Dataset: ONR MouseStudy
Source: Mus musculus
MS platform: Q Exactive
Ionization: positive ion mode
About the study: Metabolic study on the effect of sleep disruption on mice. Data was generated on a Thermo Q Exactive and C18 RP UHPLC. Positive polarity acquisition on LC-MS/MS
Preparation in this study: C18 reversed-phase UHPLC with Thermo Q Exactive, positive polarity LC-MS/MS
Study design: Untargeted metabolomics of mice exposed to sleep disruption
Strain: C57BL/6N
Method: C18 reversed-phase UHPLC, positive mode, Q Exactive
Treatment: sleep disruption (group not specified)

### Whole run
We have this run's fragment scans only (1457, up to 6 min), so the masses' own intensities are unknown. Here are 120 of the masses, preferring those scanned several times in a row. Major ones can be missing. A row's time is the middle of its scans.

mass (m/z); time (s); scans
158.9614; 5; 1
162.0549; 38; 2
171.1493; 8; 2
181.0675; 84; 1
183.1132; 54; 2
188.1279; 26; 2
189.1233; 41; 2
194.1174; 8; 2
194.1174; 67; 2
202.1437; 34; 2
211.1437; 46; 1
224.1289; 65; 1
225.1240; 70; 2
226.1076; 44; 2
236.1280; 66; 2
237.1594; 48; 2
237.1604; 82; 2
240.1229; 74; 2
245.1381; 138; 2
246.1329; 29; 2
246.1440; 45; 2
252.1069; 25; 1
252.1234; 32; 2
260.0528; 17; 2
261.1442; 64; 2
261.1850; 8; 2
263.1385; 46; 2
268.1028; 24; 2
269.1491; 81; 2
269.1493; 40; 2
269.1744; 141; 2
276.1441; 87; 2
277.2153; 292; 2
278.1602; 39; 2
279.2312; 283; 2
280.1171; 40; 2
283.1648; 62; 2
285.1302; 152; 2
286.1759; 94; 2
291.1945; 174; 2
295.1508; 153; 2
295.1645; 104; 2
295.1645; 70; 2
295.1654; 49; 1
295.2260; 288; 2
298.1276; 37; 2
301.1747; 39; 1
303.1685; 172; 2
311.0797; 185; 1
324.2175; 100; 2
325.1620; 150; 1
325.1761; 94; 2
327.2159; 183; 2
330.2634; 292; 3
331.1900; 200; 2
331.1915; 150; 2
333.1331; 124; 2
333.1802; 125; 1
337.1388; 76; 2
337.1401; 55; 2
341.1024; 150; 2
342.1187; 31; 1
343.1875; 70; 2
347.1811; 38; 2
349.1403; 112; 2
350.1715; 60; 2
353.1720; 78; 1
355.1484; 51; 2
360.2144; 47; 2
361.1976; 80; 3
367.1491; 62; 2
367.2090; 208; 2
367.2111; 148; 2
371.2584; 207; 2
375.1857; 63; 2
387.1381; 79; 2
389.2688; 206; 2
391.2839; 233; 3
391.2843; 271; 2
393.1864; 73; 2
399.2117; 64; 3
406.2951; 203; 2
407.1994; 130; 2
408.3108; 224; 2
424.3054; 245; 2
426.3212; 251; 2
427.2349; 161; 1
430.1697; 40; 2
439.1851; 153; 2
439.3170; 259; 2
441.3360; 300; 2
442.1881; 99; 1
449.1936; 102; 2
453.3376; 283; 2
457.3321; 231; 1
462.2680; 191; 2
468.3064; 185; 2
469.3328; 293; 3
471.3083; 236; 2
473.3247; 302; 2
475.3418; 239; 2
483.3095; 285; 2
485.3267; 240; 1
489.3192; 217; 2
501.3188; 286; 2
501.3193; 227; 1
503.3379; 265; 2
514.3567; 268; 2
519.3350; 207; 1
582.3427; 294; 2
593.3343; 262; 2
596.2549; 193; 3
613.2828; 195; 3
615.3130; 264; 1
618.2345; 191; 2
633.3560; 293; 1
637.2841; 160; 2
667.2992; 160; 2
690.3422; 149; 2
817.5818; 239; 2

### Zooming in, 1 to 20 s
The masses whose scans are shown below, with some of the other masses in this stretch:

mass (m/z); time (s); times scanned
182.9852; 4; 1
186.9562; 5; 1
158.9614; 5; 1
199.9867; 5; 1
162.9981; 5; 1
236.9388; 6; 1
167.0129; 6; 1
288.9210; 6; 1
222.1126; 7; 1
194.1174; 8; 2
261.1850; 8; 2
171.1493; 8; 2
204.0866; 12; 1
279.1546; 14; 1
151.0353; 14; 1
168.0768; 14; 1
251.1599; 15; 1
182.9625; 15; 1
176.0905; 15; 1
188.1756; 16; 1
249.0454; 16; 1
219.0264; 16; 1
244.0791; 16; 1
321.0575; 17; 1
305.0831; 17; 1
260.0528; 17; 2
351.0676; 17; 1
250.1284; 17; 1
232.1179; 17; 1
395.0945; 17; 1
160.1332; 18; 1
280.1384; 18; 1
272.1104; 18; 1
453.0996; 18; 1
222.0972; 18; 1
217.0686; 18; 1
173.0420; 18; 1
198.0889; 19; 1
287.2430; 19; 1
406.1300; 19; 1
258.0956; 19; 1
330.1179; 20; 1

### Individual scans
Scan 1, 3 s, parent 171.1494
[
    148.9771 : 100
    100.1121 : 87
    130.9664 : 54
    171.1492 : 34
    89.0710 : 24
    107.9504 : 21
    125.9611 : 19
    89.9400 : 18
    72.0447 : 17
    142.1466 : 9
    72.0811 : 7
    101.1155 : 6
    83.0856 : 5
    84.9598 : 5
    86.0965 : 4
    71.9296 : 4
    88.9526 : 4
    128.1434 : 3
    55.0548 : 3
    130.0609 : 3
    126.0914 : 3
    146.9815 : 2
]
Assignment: Likely formula C9H18N2O ([M+H]+, ion C9H19N2O+). Much of the strong signal is not assigned to this ion.

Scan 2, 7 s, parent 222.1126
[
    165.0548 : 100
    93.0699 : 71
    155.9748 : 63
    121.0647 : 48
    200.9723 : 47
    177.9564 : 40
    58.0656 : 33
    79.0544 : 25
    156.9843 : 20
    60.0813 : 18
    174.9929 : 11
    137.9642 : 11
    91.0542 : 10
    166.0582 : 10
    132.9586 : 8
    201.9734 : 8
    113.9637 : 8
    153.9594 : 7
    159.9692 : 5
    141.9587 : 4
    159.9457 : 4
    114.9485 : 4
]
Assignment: Likely formula C12H15NO3 ([M+H]+, ion C12H16NO3+).
Annotated peaks:
- 58.0656 C3H8N+ (loss of C9H8O3)
- 60.0813 C3H10N+ (loss of C9H6O3)
- 79.0544 C6H7+ (loss of C6H9NO3)
- 91.0542 C7H7+ (loss of C5H9NO3)
- 93.0699 C7H9+ (loss of C5H7NO3)
- 121.0647 C8H9O+ (loss of C4H7NO2)
- 165.0548 C9H9O3+ (loss of C3H7N)

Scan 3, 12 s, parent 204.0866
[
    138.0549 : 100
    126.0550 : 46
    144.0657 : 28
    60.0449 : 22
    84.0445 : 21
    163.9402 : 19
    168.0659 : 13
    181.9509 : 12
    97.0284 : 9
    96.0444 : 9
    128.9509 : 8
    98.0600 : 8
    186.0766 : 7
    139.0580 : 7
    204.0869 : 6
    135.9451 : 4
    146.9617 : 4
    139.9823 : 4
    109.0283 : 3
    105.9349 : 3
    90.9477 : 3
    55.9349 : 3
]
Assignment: Tentatively N-acetylglucosamine, CC(=O)NC1C(O)OC(CO)C(O)C1O or a related isomer (C8H15NO6, [M+H-H2O]+).
Candidates, with the chance of each:
- N-acetylglucosamine, CC(=O)NC1C(O)OC(CO)C(O)C1O as [M+H-H2O]+ (20%)
- N-Acetyl-glucopyranosylamine, CC(=O)NC1OC(CO)C(O)C(O)C1O as [M+H-H2O]+ (8%)
- CC1=NC2C(O1)OC(CO)C(O)C2O as [M+H]+ (6%)
- N-Acetyl-D-Mannosamine, CC(=O)NC(C=O)C(O)C(O)C(O)CO as [M+H-H2O]+ (4%)
- other (62%)
Annotated peaks:
- 60.0449 C2H6NO+ (loss of C6H8O4)
- 84.0445 C4H6NO+ (loss of C4H8O4)
- 96.0444 C5H6NO+ (loss of C3H8O4)
- 97.0284 C5H5O2+ (loss of C3H9NO3)
- 98.0600 C5H8NO+ (loss of C3H6O4)
- 126.0550 C6H8NO2+ (loss of C2H6O3)
- 138.0549 C7H8NO2+
- 144.0657 C6H10NO3+ (loss of C2H4O2)
- 168.0659 C8H10NO3+ (loss of 2 H2O)
- 186.0766 C8H12NO4+ (loss of H2O)
- 204.0869 C8H14NO5+ precursor

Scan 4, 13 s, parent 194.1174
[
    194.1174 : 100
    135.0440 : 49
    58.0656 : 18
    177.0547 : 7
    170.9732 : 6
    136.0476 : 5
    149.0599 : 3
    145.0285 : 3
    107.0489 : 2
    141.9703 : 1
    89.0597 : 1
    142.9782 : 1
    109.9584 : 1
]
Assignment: [M]+ of C11H16NO2; best candidate, uncertain: (4-carboxyphenyl)methyl-trimethylazanium, C[N+](C)(C)Cc1ccc(C(=O)O)cc1.
Candidates for C11H16NO2 [M]+, with the chance of each:
- (4-carboxyphenyl)methyl-trimethylazanium, C[N+](C)(C)Cc1ccc(C(=O)O)cc1 (55%)
- (3-carboxyphenyl)methyl-trimethylazanium, C[N+](C)(C)Cc1cccc(C(=O)O)c1 (6%)
- other (39%)
Annotated peaks:
- 58.0656 C3H8N+ (loss of C8H8O2)
- 107.0489 C7H7O+ (loss of C4H9NO)
- 135.0440 C8H7O2+ (loss of C3H9N)
- 149.0599 C9H9O2+ (loss of C2H7N)
- 194.1174 C11H16NO2+ precursor

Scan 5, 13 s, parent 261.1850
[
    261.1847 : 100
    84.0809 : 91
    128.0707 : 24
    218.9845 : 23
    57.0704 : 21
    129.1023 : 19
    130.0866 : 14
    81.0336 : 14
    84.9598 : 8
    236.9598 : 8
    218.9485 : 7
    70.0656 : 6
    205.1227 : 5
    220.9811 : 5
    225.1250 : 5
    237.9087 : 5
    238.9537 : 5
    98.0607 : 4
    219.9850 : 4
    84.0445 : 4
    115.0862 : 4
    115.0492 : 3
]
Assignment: Small ions: 84.0809 C5H10N+, 70.0656 C4H8N+, 57.0704 C4H9+. Commonly read as 84.0809 (lysine or pipecolate immonium), though other structures fit.

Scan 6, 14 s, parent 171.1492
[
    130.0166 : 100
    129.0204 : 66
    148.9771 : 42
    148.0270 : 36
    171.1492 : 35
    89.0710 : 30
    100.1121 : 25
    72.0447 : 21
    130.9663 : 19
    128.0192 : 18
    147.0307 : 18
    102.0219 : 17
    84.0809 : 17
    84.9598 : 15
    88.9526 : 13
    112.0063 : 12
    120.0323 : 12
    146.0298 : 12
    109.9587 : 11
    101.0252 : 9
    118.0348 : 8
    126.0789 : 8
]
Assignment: Best ion formula, uncertain: C9H19N2O+. A better scan would help confirm this. Much of the strong signal is not assigned to this ion.

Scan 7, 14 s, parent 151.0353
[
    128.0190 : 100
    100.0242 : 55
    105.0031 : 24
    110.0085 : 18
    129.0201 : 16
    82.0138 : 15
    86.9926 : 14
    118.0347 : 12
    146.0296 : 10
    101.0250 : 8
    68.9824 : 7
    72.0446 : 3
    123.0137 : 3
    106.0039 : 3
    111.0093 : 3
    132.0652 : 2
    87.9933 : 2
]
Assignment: Probably not a sample metabolite as such: magnesium adduct ion, MgC5H7N2O2+.

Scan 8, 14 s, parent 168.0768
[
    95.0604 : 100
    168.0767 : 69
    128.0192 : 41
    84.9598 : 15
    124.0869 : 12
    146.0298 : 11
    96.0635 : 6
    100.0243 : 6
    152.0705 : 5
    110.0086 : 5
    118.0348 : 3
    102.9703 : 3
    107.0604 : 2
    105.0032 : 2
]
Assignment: Likely Spinacine, O=C(O)C1Cc2[nH]cnc2CN1 (C7H9N3O2, [M+H]+).
Candidates for C7H9N3O2 [M+H]+, with the chance of each:
- Spinacine, O=C(O)C1Cc2[nH]cnc2CN1 (83%)
- other (17%)
Annotated peaks:
- 95.0604 C5H7N2+ (loss of C2H3NO2)
- 124.0869 C6H10N3+ (loss of CO2)
- 168.0767 C7H10N3O2+ precursor

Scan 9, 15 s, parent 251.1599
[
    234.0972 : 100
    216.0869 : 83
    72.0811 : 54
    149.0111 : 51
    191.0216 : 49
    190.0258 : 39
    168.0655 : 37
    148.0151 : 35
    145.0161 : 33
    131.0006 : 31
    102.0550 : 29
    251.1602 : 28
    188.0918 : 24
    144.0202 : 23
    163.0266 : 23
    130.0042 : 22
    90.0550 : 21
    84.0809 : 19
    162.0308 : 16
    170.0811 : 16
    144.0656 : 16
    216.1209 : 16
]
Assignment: Likely formula C10H22N2O5 ([M+H]+, ion C10H23N2O5+). Much of the strong signal is not assigned to this ion.

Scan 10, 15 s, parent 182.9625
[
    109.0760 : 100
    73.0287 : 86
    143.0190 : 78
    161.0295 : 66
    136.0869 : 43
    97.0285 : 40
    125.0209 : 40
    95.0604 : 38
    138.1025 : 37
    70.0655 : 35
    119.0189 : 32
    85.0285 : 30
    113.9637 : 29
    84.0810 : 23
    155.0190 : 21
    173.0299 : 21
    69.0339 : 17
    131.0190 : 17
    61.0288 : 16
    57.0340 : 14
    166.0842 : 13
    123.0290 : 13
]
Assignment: No annotation.

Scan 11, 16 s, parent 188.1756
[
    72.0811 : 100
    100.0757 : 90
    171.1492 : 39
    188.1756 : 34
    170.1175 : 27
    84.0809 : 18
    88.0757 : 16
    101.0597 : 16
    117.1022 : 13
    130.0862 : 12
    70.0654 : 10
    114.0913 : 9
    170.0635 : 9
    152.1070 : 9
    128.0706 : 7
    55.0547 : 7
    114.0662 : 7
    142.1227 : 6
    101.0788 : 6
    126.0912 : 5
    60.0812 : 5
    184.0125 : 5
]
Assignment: Likely formula C9H21N3O ([M+H]+, ion C9H22N3O+). Likely class: Carboximidic acids and derivatives.
Candidates for C9H21N3O [M+H]+, with the chance of each:
- N1-Acetylspermidine, CC(=O)NCCCNCCCCN (28%)
- other (72%)
Annotated peaks:
- 55.0547 C4H7+ (loss of C5H15N3O)
- 60.0812 C3H10N+ (loss of C6H12N2O)
- 70.0654 C4H8N+ (loss of C5H14N2O)
- 72.0811 C4H10N+ (loss of C5H12N2O)
- 84.0809 C5H10N+ (loss of C4H12N2O)
- 88.0757 C4H10NO+ (loss of C5H12N2)
- 100.0757 C5H10NO+ (loss of C4H12N2)
- 114.0913 C6H12NO+ (loss of C3H10N2)
- 117.1022 C5H13N2O+ (loss of C4H9N)
- 142.1227 C8H16NO+ (loss of CH6N2)
- 171.1492 C9H19N2O+ (loss of NH3)
- 188.1756 C9H22N3O+ precursor

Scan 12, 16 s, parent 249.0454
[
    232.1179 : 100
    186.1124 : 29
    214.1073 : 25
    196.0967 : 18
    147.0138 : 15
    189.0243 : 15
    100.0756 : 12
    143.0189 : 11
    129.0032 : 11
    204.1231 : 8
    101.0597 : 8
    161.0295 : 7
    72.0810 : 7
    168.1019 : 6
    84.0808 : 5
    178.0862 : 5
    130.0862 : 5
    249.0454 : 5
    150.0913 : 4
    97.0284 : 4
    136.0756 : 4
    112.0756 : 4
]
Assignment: Precursor loses C2H4O2 to 189.0243.

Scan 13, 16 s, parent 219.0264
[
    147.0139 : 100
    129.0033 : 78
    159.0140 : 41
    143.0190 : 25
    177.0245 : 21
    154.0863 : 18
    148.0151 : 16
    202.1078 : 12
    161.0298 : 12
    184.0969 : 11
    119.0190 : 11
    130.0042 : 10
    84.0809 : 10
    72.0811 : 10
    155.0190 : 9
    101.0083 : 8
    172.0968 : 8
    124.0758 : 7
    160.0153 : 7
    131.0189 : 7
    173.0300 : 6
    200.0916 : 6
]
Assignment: Best ion formula, uncertain: C6H12KO6+. A better scan would help confirm this. Much of the strong signal is not assigned to this ion.

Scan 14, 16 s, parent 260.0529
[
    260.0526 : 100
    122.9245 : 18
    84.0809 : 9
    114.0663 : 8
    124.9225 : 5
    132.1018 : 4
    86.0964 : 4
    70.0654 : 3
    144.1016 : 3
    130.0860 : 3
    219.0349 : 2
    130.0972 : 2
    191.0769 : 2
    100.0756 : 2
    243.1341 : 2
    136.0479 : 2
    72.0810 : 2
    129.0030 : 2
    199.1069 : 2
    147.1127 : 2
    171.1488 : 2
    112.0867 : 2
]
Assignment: Best ion formula, uncertain: C6H15NO8P+. A better scan would help confirm this.

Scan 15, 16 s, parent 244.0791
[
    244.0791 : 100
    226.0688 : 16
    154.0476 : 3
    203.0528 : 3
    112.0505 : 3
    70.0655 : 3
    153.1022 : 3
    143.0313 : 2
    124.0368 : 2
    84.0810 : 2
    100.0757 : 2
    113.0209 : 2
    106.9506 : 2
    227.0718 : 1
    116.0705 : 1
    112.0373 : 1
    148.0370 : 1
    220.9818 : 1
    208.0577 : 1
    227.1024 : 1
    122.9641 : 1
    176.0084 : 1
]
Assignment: Tentatively N-acetylglucosamine, CC(=O)NC1C(O)OC(CO)C(O)C1O or a related isomer (C8H15NO6, [M+Na]+).
Candidates for C8H15NO6 [M+Na]+, with the chance of each:
- N-acetylglucosamine, CC(=O)NC1C(O)OC(CO)C(O)C1O (35%)
- N-Acetyl-D-Mannosamine, CC(=O)NC(C=O)C(O)C(O)C(O)CO (12%)
- other (53%)
Annotated peaks:
- 70.0655 C4H8N+ (loss of C4H7NaO6)
- 84.0810 C5H10N+ (loss of C3H5NaO6)
- 100.0757 C5H10NO+ (loss of C3H5NaO5)
- 112.0373 C3H7NNaO2+ (loss of C5H8O4)
- 113.0209 C3H6NaO3+ (loss of C5H9NO3)
- 116.0705 C5H10NO2+ (loss of C3H5NaO4)
- 124.0368 C4H7NNaO2+ (loss of C4H8O4)
- 143.0313 C4H8NaO4+ (loss of C4H7NO2)
- 154.0476 C5H9NNaO3+ (loss of C3H6O3)
- 203.0528 C6H12NaO6+ (loss of C2H3N)
- 226.0688 C8H13NNaO5+ (loss of H2O)
- 244.0791 C8H15NNaO6+ precursor

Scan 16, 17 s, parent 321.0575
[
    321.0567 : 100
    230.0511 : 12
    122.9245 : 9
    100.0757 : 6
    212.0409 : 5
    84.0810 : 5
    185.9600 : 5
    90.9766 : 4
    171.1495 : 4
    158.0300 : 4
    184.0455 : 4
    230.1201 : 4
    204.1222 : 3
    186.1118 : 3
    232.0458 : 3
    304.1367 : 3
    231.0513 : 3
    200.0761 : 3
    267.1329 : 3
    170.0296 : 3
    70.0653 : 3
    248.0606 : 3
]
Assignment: Small ions: 84.0810 C5H10N+, 70.0653 C4H8N+. Commonly read as 84.0810 (lysine or pipecolate immonium), 70.0653 (proline immonium), though other structures fit.

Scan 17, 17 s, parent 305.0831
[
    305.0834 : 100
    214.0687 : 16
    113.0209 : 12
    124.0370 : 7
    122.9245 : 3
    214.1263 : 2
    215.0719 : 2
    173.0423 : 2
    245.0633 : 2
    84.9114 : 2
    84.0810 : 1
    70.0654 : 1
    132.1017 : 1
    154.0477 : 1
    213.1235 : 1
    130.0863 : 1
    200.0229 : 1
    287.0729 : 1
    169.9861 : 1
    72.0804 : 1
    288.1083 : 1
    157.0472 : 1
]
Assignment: Best ion formula, uncertain: C10H18NaO9+. A better scan would help confirm this.
Annotated peaks:
- 113.0209 C3H6NaO3+ (loss of C7H12O6)
- 173.0423 C5H10NaO5+ (loss of C5H8O4)
- 245.0633 C8H14NaO7+ (loss of C2H4O2)
- 287.0729 C10H16NaO8+ (loss of H2O)
- 305.0834 C10H18NaO9+ precursor

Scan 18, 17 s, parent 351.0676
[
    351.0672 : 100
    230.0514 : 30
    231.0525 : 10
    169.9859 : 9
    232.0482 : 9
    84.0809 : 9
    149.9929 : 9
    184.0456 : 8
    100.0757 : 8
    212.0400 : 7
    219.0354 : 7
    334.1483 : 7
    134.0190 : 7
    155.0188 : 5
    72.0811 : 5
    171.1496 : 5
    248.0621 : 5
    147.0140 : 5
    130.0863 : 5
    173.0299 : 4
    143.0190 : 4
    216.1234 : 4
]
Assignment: Small ions: 84.0809 C5H10N+, 72.0811 C4H10N+. Commonly read as 84.0809 (lysine or pipecolate immonium), though other structures fit.

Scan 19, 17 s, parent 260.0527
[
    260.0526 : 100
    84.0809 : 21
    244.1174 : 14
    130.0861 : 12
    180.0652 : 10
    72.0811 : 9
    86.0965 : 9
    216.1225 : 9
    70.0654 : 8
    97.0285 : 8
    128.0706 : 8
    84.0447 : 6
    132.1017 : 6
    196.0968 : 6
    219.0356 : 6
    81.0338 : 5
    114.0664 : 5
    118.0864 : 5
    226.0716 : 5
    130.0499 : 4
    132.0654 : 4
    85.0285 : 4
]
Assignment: Appears at about the same time as scan 15, and the two masses fit one molecule, C8H15NO6, as [M+Na]+ there and [M+K]+ here. Going by this scan only: Small ions: 132.0654 C5H10NO3+, 130.0499 C5H8NO3+, 118.0864 C5H12NO2+, 85.0285 C4H5O2+, 84.0447 C4H6NO+, 81.0338 C5H5O+, 72.0811 C4H10N+, 70.0654 C4H8N+. Commonly read as 84.0447 (glutamate or glutamine fragment), 70.0654 (proline immonium), though other structures fit.

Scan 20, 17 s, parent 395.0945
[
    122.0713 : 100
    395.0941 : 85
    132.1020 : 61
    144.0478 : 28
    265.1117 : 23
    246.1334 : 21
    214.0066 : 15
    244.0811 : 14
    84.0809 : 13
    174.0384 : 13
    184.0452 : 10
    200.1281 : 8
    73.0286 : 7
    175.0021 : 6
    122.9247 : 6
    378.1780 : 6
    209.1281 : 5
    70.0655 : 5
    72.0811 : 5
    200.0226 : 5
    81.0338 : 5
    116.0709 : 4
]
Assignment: Small ions: 84.0809 C5H10N+, 73.0286 C3H5O2+.

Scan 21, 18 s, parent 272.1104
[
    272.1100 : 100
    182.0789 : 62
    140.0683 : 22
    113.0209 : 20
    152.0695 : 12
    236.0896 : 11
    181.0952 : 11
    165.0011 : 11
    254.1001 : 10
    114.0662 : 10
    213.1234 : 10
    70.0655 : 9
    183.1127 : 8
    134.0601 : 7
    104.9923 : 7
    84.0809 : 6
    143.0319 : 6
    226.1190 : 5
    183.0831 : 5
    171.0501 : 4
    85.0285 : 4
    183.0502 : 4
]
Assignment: Likely formula C10H19NO6 ([M+Na]+, ion C10H19NNaO6+).
Annotated peaks:
- 70.0655 C4H8N+
- 84.0809 C5H10N+ (loss of C5H9NaO6)
- 85.0285 C4H5O2+ (loss of C6H14NNaO4)
- 113.0209 C3H6NaO3+ (loss of C7H13NO3)
- 134.0601 C8H8NO+
- 140.0683 C5H11NNaO2+ (loss of C5H8O4)
- 143.0319 C4H8NaO4+ (loss of C6H11NO2)
- 152.0695 C8H10NO2+
- 182.0789 C7H13NNaO3+ (loss of C3H6O3)
- 254.1001 C10H17NNaO5+ (loss of H2O)
- 272.1100 C10H19NNaO6+ precursor

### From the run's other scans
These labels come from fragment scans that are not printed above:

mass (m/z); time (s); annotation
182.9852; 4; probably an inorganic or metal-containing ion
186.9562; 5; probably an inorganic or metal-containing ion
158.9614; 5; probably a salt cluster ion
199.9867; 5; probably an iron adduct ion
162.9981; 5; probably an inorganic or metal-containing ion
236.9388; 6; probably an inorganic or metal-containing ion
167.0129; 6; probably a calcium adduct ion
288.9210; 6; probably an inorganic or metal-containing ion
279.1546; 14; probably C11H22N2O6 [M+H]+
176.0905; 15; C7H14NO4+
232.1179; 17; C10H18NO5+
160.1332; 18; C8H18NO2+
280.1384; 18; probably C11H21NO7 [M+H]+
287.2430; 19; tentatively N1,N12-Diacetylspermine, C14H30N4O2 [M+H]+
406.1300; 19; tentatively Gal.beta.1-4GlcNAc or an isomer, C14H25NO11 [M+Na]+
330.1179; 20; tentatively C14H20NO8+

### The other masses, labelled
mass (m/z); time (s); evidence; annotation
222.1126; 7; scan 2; probably C12H15NO3 [M+H]+
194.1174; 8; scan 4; tentatively (4-carboxyphenyl)methyl-trimethylazanium, C11H16NO2 [M]+, usually a lab contaminant
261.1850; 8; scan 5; unknown
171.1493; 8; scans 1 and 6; probably C9H18N2O [M+H]+ (the spectrum may be mixed)
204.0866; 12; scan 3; tentatively N-acetylglucosamine or an isomer, C8H15NO6 [M+H-H2O]+
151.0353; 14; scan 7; probably a magnesium adduct ion
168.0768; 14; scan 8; likely Spinacine, C7H9N3O2 [M+H]+
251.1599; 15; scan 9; probably C10H22N2O5 [M+H]+ (the spectrum may be mixed)
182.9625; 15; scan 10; unknown
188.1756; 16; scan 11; probably C9H21N3O [M+H]+
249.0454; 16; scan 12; unknown
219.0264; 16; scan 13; tentatively C6H12KO6+ (the spectrum may be mixed)
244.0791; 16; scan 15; tentatively N-acetylglucosamine or an isomer, C8H15NO6 [M+Na]+
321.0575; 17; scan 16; unknown
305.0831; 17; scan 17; tentatively C10H18NaO9+
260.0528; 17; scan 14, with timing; tentatively C6H15NO8P+, though it may just be [M+K]+ of the molecule that gives 244.0791 (tentatively N-acetylglucosamine or an isomer)
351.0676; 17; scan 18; unknown
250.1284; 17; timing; probably [M+H]+ of the molecule that gives 272.1104 (C10H19NO6)
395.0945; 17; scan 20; unknown
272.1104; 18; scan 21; probably C10H19NO6 [M+Na]+
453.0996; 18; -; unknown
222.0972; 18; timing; probably [M+H]+ of the molecule that gives 244.0791 (tentatively N-acetylglucosamine or an isomer)
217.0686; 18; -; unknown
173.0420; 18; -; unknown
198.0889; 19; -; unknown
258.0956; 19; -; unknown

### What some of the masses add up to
- At 16 s, 2 masses probably come from one molecule, tentatively N-acetylglucosamine or an isomer (C8H15NO6): 244.0791 [M+Na]+ and 222.0972 [M+H]+.
- At 18 s, 2 masses probably come from one molecule, C10H19NO6: 272.1104 [M+Na]+ and 250.1284 [M+H]+.